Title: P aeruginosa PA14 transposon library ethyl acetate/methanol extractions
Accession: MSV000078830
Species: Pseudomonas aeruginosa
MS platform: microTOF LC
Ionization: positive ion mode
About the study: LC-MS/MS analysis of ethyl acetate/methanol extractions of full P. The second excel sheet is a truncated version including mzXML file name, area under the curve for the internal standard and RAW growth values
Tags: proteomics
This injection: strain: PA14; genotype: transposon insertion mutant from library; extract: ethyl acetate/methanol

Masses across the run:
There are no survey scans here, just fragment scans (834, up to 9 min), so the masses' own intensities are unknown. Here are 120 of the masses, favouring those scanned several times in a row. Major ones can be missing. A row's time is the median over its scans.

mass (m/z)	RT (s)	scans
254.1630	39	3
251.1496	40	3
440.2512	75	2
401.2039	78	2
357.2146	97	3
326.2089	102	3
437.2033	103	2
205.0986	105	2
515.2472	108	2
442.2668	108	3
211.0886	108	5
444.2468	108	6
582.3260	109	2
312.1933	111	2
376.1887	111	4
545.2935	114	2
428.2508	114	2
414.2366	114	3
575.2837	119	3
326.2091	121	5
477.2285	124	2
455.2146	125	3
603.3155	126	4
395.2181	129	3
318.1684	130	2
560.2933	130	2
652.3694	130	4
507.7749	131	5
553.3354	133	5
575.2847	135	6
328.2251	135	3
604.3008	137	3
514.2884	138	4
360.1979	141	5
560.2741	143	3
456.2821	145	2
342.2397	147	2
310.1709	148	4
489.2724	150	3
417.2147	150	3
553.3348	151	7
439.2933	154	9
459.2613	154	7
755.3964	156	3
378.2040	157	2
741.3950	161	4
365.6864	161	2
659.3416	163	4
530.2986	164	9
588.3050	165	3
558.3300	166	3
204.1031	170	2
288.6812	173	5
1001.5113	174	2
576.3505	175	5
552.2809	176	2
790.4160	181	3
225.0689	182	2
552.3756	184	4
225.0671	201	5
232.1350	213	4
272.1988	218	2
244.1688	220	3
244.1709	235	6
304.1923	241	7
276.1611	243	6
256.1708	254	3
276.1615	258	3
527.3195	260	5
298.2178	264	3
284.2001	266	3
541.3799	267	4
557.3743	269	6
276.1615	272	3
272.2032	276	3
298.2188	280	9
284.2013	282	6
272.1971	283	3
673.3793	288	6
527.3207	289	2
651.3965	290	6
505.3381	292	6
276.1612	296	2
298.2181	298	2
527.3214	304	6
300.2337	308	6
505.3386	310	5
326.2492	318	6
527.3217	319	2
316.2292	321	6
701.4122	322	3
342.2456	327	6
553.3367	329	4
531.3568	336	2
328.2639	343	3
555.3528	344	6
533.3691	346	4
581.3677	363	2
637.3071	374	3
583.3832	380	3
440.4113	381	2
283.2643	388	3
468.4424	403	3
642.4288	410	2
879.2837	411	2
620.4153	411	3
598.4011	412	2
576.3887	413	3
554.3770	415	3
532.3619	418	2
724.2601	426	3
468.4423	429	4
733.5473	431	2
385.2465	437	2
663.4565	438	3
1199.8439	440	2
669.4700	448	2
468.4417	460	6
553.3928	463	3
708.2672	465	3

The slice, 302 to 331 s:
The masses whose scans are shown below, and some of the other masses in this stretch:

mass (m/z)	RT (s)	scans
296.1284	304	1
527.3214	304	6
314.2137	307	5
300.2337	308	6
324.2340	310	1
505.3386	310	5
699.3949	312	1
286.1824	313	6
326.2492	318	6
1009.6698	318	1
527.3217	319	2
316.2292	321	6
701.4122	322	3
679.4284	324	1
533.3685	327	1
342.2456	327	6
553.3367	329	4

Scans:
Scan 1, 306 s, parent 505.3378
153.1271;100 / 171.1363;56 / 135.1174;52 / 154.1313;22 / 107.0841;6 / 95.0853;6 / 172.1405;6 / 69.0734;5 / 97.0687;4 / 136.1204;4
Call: Likely Rha-C10-C10, CCCCCCCC(CC(=O)O)OC(=O)CC(CCCCCCC)OC1OC(C)C(O)C(O)C1O or a close isomer (C26H48O9, [M+H]+). Likely class: Fatty Acyls.
Peaks:
171.1363 = C10H19O2+
153.1271 = C10H17O+
135.1174 = C10H15+
107.0841 = C8H11+
95.0853 = C7H11+

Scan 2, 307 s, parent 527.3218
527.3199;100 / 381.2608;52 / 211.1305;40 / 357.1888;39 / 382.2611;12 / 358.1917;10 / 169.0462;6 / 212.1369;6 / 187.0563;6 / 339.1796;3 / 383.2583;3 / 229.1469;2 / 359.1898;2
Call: Likely Rha-C10-C10, CCCCCCCC(CC(=O)O)OC(=O)CC(CCCCCCC)OC1OC(C)C(O)C(O)C1O or a close isomer (C26H48O9, [M+Na]+).
Peaks:
527.3199 = C26H48NaO9+ precursor
381.2608 = C20H38NaO5+
339.1796 = C16H28NaO6+
169.0462 = C6H10NaO4+

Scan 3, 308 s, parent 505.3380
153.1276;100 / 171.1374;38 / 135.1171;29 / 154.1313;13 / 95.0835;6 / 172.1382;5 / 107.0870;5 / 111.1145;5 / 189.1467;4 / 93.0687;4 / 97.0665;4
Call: Likely Rha-C10-C10, CCCCCCCC(CC(=O)O)OC(=O)CC(CCCCCCC)OC1OC(C)C(O)C(O)C1O or a close isomer (C26H48O9, [M+H]+).
Peaks:
189.1467 = C10H21O3+
171.1374 = C10H19O2+
153.1276 = C10H17O+
135.1171 = C10H15+
107.0870 = C8H11+
97.0665 = C6H9O+
93.0687 = C7H9+

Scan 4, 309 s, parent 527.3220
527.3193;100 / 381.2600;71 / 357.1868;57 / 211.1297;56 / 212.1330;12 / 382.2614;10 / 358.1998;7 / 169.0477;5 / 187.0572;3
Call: Likely Rha-C10-C10, CCCCCCCC(CC(=O)O)OC(=O)CC(CCCCCCC)OC1OC(C)C(O)C(O)C1O or a close isomer (C26H48O9, [M+Na]+). Likely class: Fatty Acyls.
Peaks:
527.3193 = C26H48NaO9+ precursor
381.2600 = C20H38NaO5+
211.1297 = C10H20NaO3+
187.0572 = C6H12NaO5+

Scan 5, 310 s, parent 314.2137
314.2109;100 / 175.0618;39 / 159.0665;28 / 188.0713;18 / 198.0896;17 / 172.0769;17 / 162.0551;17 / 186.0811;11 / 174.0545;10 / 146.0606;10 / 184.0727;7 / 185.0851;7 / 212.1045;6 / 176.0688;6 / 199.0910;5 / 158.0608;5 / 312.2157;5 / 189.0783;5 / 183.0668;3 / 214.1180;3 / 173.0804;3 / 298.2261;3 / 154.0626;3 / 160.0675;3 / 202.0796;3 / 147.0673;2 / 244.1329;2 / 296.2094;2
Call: C20H28NO2+; most likely C20H27NO2 as [M+H]+. No structure assigned.
Peaks:
314.2109 = C20H28NO2+ precursor
244.1329 = C15H18NO2+ (loss of C5H10)
212.1045 = C14H14NO+
198.0896 = C13H12NO+
188.0713 = C11H10NO2+
176.0688 = C10H10NO2+
174.0545 = C10H8NO2+
172.0769 = C11H10NO+
162.0551 = C9H8NO2+
158.0608 = C10H8NO+
146.0606 = C9H8NO+

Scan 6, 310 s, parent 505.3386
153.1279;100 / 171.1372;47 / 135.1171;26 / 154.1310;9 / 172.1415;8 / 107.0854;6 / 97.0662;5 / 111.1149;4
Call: Likely Rha-C10-C10, CCCCCCCC(CC(=O)O)OC(=O)CC(CCCCCCC)OC1OC(C)C(O)C(O)C1O or a close isomer (C26H48O9, [M+H]+). Likely class: Fatty Acyls.
Peaks:
171.1372 = C10H19O2+
153.1279 = C10H17O+
135.1171 = C10H15+
111.1149 = C8H15+
107.0854 = C8H11+
97.0662 = C6H9O+

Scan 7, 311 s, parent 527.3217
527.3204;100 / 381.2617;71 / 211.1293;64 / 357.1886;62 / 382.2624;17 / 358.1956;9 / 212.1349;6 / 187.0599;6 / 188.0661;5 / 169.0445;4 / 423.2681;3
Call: Likely Rha-C10-C10, CCCCCCCC(CC(=O)O)OC(=O)CC(CCCCCCC)OC1OC(C)C(O)C(O)C1O or a close isomer (C26H48O9, [M+Na]+).
Peaks:
527.3204 = C26H48NaO9+ precursor
423.2681 = C22H40NaO6+
381.2617 = C20H38NaO5+
211.1293 = C10H20NaO3+
187.0599 = C8H11O5+

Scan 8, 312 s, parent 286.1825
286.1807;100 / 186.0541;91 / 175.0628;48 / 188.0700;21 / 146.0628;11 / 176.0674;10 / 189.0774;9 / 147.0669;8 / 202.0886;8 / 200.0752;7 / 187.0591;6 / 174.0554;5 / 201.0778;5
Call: Reads as calcium adduct ion (CaC15H29NNa+).

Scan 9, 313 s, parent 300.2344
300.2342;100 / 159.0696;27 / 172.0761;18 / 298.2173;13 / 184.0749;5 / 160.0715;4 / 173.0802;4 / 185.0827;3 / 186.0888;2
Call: Likely 2-Undecyl-4(1H)-quinolinone, CCCCCCCCCCCc1cc(=O)c2ccccc2[nH]1 or a close isomer (C20H29NO, [M+H]+).
Peaks:
300.2342 = C20H30NO+ precursor
172.0761 = C11H10NO+

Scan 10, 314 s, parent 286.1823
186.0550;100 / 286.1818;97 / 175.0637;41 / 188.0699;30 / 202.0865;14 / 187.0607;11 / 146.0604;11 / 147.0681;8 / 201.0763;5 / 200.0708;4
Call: Reads as calcium adduct ion (CaC15H29NNa+).

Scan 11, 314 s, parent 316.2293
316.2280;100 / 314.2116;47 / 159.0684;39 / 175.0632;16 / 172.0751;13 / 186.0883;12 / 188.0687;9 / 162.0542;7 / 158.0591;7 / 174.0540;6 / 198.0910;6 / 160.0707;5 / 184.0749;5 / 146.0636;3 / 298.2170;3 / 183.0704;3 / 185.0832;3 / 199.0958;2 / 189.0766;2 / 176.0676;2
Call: C20H30NO2+; most likely C20H29NO2 as [M+H]+. No structure assigned.
Candidates for C20H29NO2 [M+H]+, with the chance of each:
1-hydroxy-2-undecylquinolin-4-one, CCCCCCCCCCCc1cc(=O)c2ccccc2n1O (46%)
3-hydroxy-2-undecyl-1H-quinolin-4-one, CCCCCCCCCCCc1[nH]c2ccccc2c(=O)c1O (6%)
2-decyl-1-hydroxy-3-methylquinolin-4-one, CCCCCCCCCCc1c(C)c(=O)c2ccccc2n1O (4%)
something else (44%)
Peaks:
316.2280 = C20H30NO2+ precursor
298.2170 = C20H28NO+ (loss of H2O)
188.0687 = C11H10NO2+
174.0540 = C10H8NO2+
172.0751 = C11H10NO+
162.0542 = C9H8NO2+
158.0591 = C10H8NO+

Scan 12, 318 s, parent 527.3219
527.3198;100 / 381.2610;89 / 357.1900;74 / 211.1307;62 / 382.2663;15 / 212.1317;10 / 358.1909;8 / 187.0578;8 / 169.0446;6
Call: Likely Rha-C10-C10, CCCCCCCC(CC(=O)O)OC(=O)CC(CCCCCCC)OC1OC(C)C(O)C(O)C1O or a close isomer (C26H48O9, [M+Na]+).
Peaks:
527.3198 = C26H48NaO9+ precursor
381.2610 = C20H38NaO5+
187.0578 = C6H12NaO5+

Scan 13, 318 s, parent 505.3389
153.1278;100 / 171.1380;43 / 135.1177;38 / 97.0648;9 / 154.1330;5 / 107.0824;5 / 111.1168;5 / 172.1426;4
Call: Likely Rha-C10-C10, CCCCCCCC(CC(=O)O)OC(=O)CC(CCCCCCC)OC1OC(C)C(O)C(O)C1O or a close isomer (C26H48O9, [M+H]+).
Peaks:
171.1380 = C10H19O2+
153.1278 = C10H17O+
135.1177 = C10H15+
111.1168 = C8H15+
97.0648 = C6H9O+

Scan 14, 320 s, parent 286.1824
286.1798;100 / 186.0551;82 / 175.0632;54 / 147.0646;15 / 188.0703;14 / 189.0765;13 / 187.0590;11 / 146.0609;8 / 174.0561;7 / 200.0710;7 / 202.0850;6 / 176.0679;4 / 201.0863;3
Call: Reads as calcium adduct ion (CaC15H29NNa+).

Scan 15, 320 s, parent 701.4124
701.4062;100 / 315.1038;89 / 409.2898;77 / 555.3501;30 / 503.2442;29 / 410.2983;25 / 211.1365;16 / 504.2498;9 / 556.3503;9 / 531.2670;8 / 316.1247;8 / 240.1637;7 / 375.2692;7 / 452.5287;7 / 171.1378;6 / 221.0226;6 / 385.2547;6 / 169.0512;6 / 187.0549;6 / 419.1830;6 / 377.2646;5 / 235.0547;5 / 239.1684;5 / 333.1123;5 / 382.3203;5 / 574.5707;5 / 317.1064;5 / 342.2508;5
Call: Tentatively CCCCCCCCCC(CC(=O)O)OC(=O)CC(CCCCCCC)OC1OC(C)C(O)C(O)C1OC1OC(C)C(O)C(O)C1O or a related isomer (C34H62O13, [M+Na]+).
Candidates for C34H62O13 [M+Na]+, with the chance of each:
CCCCCCCCCC(CC(=O)O)OC(=O)CC(CCCCCCC)OC1OC(C)C(O)C(O)C1OC1OC(C)C(O)C(O)C1O (38%)
something else (62%)
Peaks:
701.4062 = C34H62NaO13+ precursor
555.3501 = C28H52NaO9+
409.2898 = C22H42NaO5+
171.1378 = C10H19O2+
169.0512 = C8H9O4+

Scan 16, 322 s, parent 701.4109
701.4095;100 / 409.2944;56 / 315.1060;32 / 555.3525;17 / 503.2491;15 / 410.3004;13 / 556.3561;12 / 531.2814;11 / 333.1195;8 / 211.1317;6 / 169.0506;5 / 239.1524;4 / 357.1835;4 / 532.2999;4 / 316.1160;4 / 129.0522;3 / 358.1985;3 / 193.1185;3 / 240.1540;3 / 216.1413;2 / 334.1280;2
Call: Tentatively CCCCCCCCCC(CC(=O)O)OC(=O)CC(CCCCCCC)OC1OC(C)C(O)C(O)C1OC1OC(C)C(O)C(O)C1O or a related isomer (C34H62O13, [M+Na]+). Likely class: Fatty Acyls.
Candidates for C34H62O13 [M+Na]+, with the chance of each:
CCCCCCCCCC(CC(=O)O)OC(=O)CC(CCCCCCC)OC1OC(C)C(O)C(O)C1OC1OC(C)C(O)C(O)C1O (38%)
something else (62%)
Peaks:
701.4095 = C34H62NaO13+ precursor
193.1185 = C10H18NaO2+
169.0506 = C8H9O4+
129.0522 = C4H10NaO3+

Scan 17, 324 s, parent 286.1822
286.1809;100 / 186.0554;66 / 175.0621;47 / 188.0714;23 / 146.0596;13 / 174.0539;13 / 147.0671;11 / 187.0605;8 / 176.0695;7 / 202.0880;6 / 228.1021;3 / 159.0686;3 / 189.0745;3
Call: Reads as calcium adduct ion (CaC15H29NNa+).

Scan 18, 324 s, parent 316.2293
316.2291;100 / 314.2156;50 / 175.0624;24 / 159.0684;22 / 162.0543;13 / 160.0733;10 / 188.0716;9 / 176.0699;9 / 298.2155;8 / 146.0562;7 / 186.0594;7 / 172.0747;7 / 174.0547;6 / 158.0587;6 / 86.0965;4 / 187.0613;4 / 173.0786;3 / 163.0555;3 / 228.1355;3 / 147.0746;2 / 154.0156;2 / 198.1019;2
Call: C20H30NO2+; most likely C20H29NO2 as [M+H]+. No structure assigned.
Candidates for C20H29NO2 [M+H]+, with the chance of each:
1-hydroxy-2-undecylquinolin-4-one, CCCCCCCCCCCc1cc(=O)c2ccccc2n1O (46%)
3-hydroxy-2-undecyl-1H-quinolin-4-one, CCCCCCCCCCCc1[nH]c2ccccc2c(=O)c1O (6%)
2-decyl-1-hydroxy-3-methylquinolin-4-one, CCCCCCCCCCc1c(C)c(=O)c2ccccc2n1O (4%)
something else (44%)
Peaks:
316.2291 = C20H30NO2+ precursor
298.2155 = C20H28NO+ (loss of H2O)
188.0716 = C11H10NO2+
176.0699 = C10H10NO2+
174.0547 = C10H8NO2+
172.0747 = C11H10NO+
162.0543 = C9H8NO2+
158.0587 = C10H8NO+
86.0965 = C5H12N+

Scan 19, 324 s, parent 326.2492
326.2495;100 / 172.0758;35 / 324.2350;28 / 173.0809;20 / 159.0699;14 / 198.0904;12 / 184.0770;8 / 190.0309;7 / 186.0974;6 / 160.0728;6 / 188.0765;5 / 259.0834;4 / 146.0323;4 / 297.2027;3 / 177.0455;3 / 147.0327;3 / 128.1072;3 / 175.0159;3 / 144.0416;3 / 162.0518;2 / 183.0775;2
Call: C22H32NO+; most likely C22H31NO as [M+H]+. No structure assigned.

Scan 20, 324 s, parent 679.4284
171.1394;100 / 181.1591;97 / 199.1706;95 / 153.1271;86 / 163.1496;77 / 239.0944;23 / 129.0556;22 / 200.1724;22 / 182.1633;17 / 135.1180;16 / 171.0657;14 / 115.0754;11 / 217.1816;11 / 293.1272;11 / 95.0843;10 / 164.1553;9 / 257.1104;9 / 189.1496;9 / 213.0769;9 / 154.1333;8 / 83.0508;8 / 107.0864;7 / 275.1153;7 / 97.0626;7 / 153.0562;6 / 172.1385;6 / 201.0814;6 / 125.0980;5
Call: Elutes with scan 15, and together they fit one molecule, C34H62O13, as [M+Na]+ there and [M+H]+ here. Going by this scan only: Tentatively CCCCCCCCCC(CC(=O)OC(CCCCCCC)CC(=O)O)OC1OC(C)C(O)C(O)C1OC1OC(C)C(O)C(O)C1O or a related isomer (C34H62O13, [M+H]+).
Candidates for C34H62O13 [M+H]+, with the chance of each:
CCCCCCCCCC(CC(=O)OC(CCCCCCC)CC(=O)O)OC1OC(C)C(O)C(O)C1OC1OC(C)C(O)C(O)C1O (18%)
CCCCCCCCCC(CC(=O)O)OC(=O)CC(CCCCCCC)OC1OC(C)C(O)C(O)C1OC1OC(C)C(O)C(O)C1O (14%)
something else (68%)
Peaks:
275.1153 = C12H19O7+
217.1816 = C12H25O3+
213.0769 = C10H13O5+
199.1706 = C12H23O2+
189.1496 = C10H21O3+
181.1591 = C12H21O+
171.1394 = C10H19O2+
171.0657 = C8H11O4+
163.1496 = C12H19+
153.1271 = C10H17O+
153.0562 = C8H9O3+
135.1180 = C10H15+
129.0556 = C6H9O3+
125.0980 = C8H13O+
115.0754 = C6H11O2+
107.0864 = C8H11+
95.0843 = C7H11+
83.0508 = C5H7O+

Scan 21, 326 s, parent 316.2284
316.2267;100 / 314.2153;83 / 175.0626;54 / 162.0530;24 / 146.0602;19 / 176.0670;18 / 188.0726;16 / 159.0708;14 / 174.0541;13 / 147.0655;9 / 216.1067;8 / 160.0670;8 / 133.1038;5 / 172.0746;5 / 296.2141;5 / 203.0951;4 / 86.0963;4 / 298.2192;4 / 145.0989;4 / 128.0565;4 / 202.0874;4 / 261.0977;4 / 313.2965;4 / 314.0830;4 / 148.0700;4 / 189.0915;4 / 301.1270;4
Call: Reads as calcium adduct ion (CaC17H35NNa+).

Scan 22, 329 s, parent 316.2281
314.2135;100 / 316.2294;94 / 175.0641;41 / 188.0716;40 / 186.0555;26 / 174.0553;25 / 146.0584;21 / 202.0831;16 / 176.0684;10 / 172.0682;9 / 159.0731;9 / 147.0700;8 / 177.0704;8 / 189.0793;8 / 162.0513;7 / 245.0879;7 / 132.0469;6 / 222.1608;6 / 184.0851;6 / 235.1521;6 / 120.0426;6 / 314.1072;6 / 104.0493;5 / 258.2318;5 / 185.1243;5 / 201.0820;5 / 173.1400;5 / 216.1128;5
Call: Reads as calcium adduct ion (CaC17H35NNa+).

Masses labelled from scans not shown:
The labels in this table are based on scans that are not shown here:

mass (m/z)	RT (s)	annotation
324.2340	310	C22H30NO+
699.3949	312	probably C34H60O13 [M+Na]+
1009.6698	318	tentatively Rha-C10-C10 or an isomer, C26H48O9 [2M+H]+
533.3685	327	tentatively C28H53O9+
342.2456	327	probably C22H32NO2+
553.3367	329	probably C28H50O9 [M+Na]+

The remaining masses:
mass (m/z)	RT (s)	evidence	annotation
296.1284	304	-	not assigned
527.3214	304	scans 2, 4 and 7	likely Rha-C10-C10 or an isomer, C26H48O9 [M+Na]+
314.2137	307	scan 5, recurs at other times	probably C20H27NO2 [M+H]+ (perhaps background, or a peak's tail)
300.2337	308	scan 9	likely 2-Undecyl-4(1H)-quinolinone or an isomer, C20H29NO [M+H]+
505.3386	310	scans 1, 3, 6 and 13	likely Rha-C10-C10 or an isomer, C26H48O9 [M+H]+
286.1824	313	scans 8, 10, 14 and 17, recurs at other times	probably a calcium adduct ion (perhaps background, or a peak's tail)
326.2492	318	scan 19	probably C22H31NO [M+H]+
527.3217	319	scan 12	likely Rha-C10-C10 or an isomer, C26H48O9 [M+Na]+
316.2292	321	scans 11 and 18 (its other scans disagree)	probably C20H29NO2 [M+H]+
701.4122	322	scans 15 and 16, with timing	tentatively CCCCCCCCCC(CC(=O)O)OC(=O)CC(CCCCCCC)OC1OC(C)C(O)C(O)C1OC1OC(C)C(O)C(O)C1O or an isomer, C34H62O13 [M+Na]+, though it may just be [M+Na]+ of the molecule that gives 679.4284 (C34H62O13)
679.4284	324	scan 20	tentatively CCCCCCCCCC(CC(=O)OC(CCCCCCC)CC(=O)O)OC1OC(C)C(O)C(O)C1OC1OC(C)C(O)C(O)C1O or an isomer, C34H62O13 [M+H]+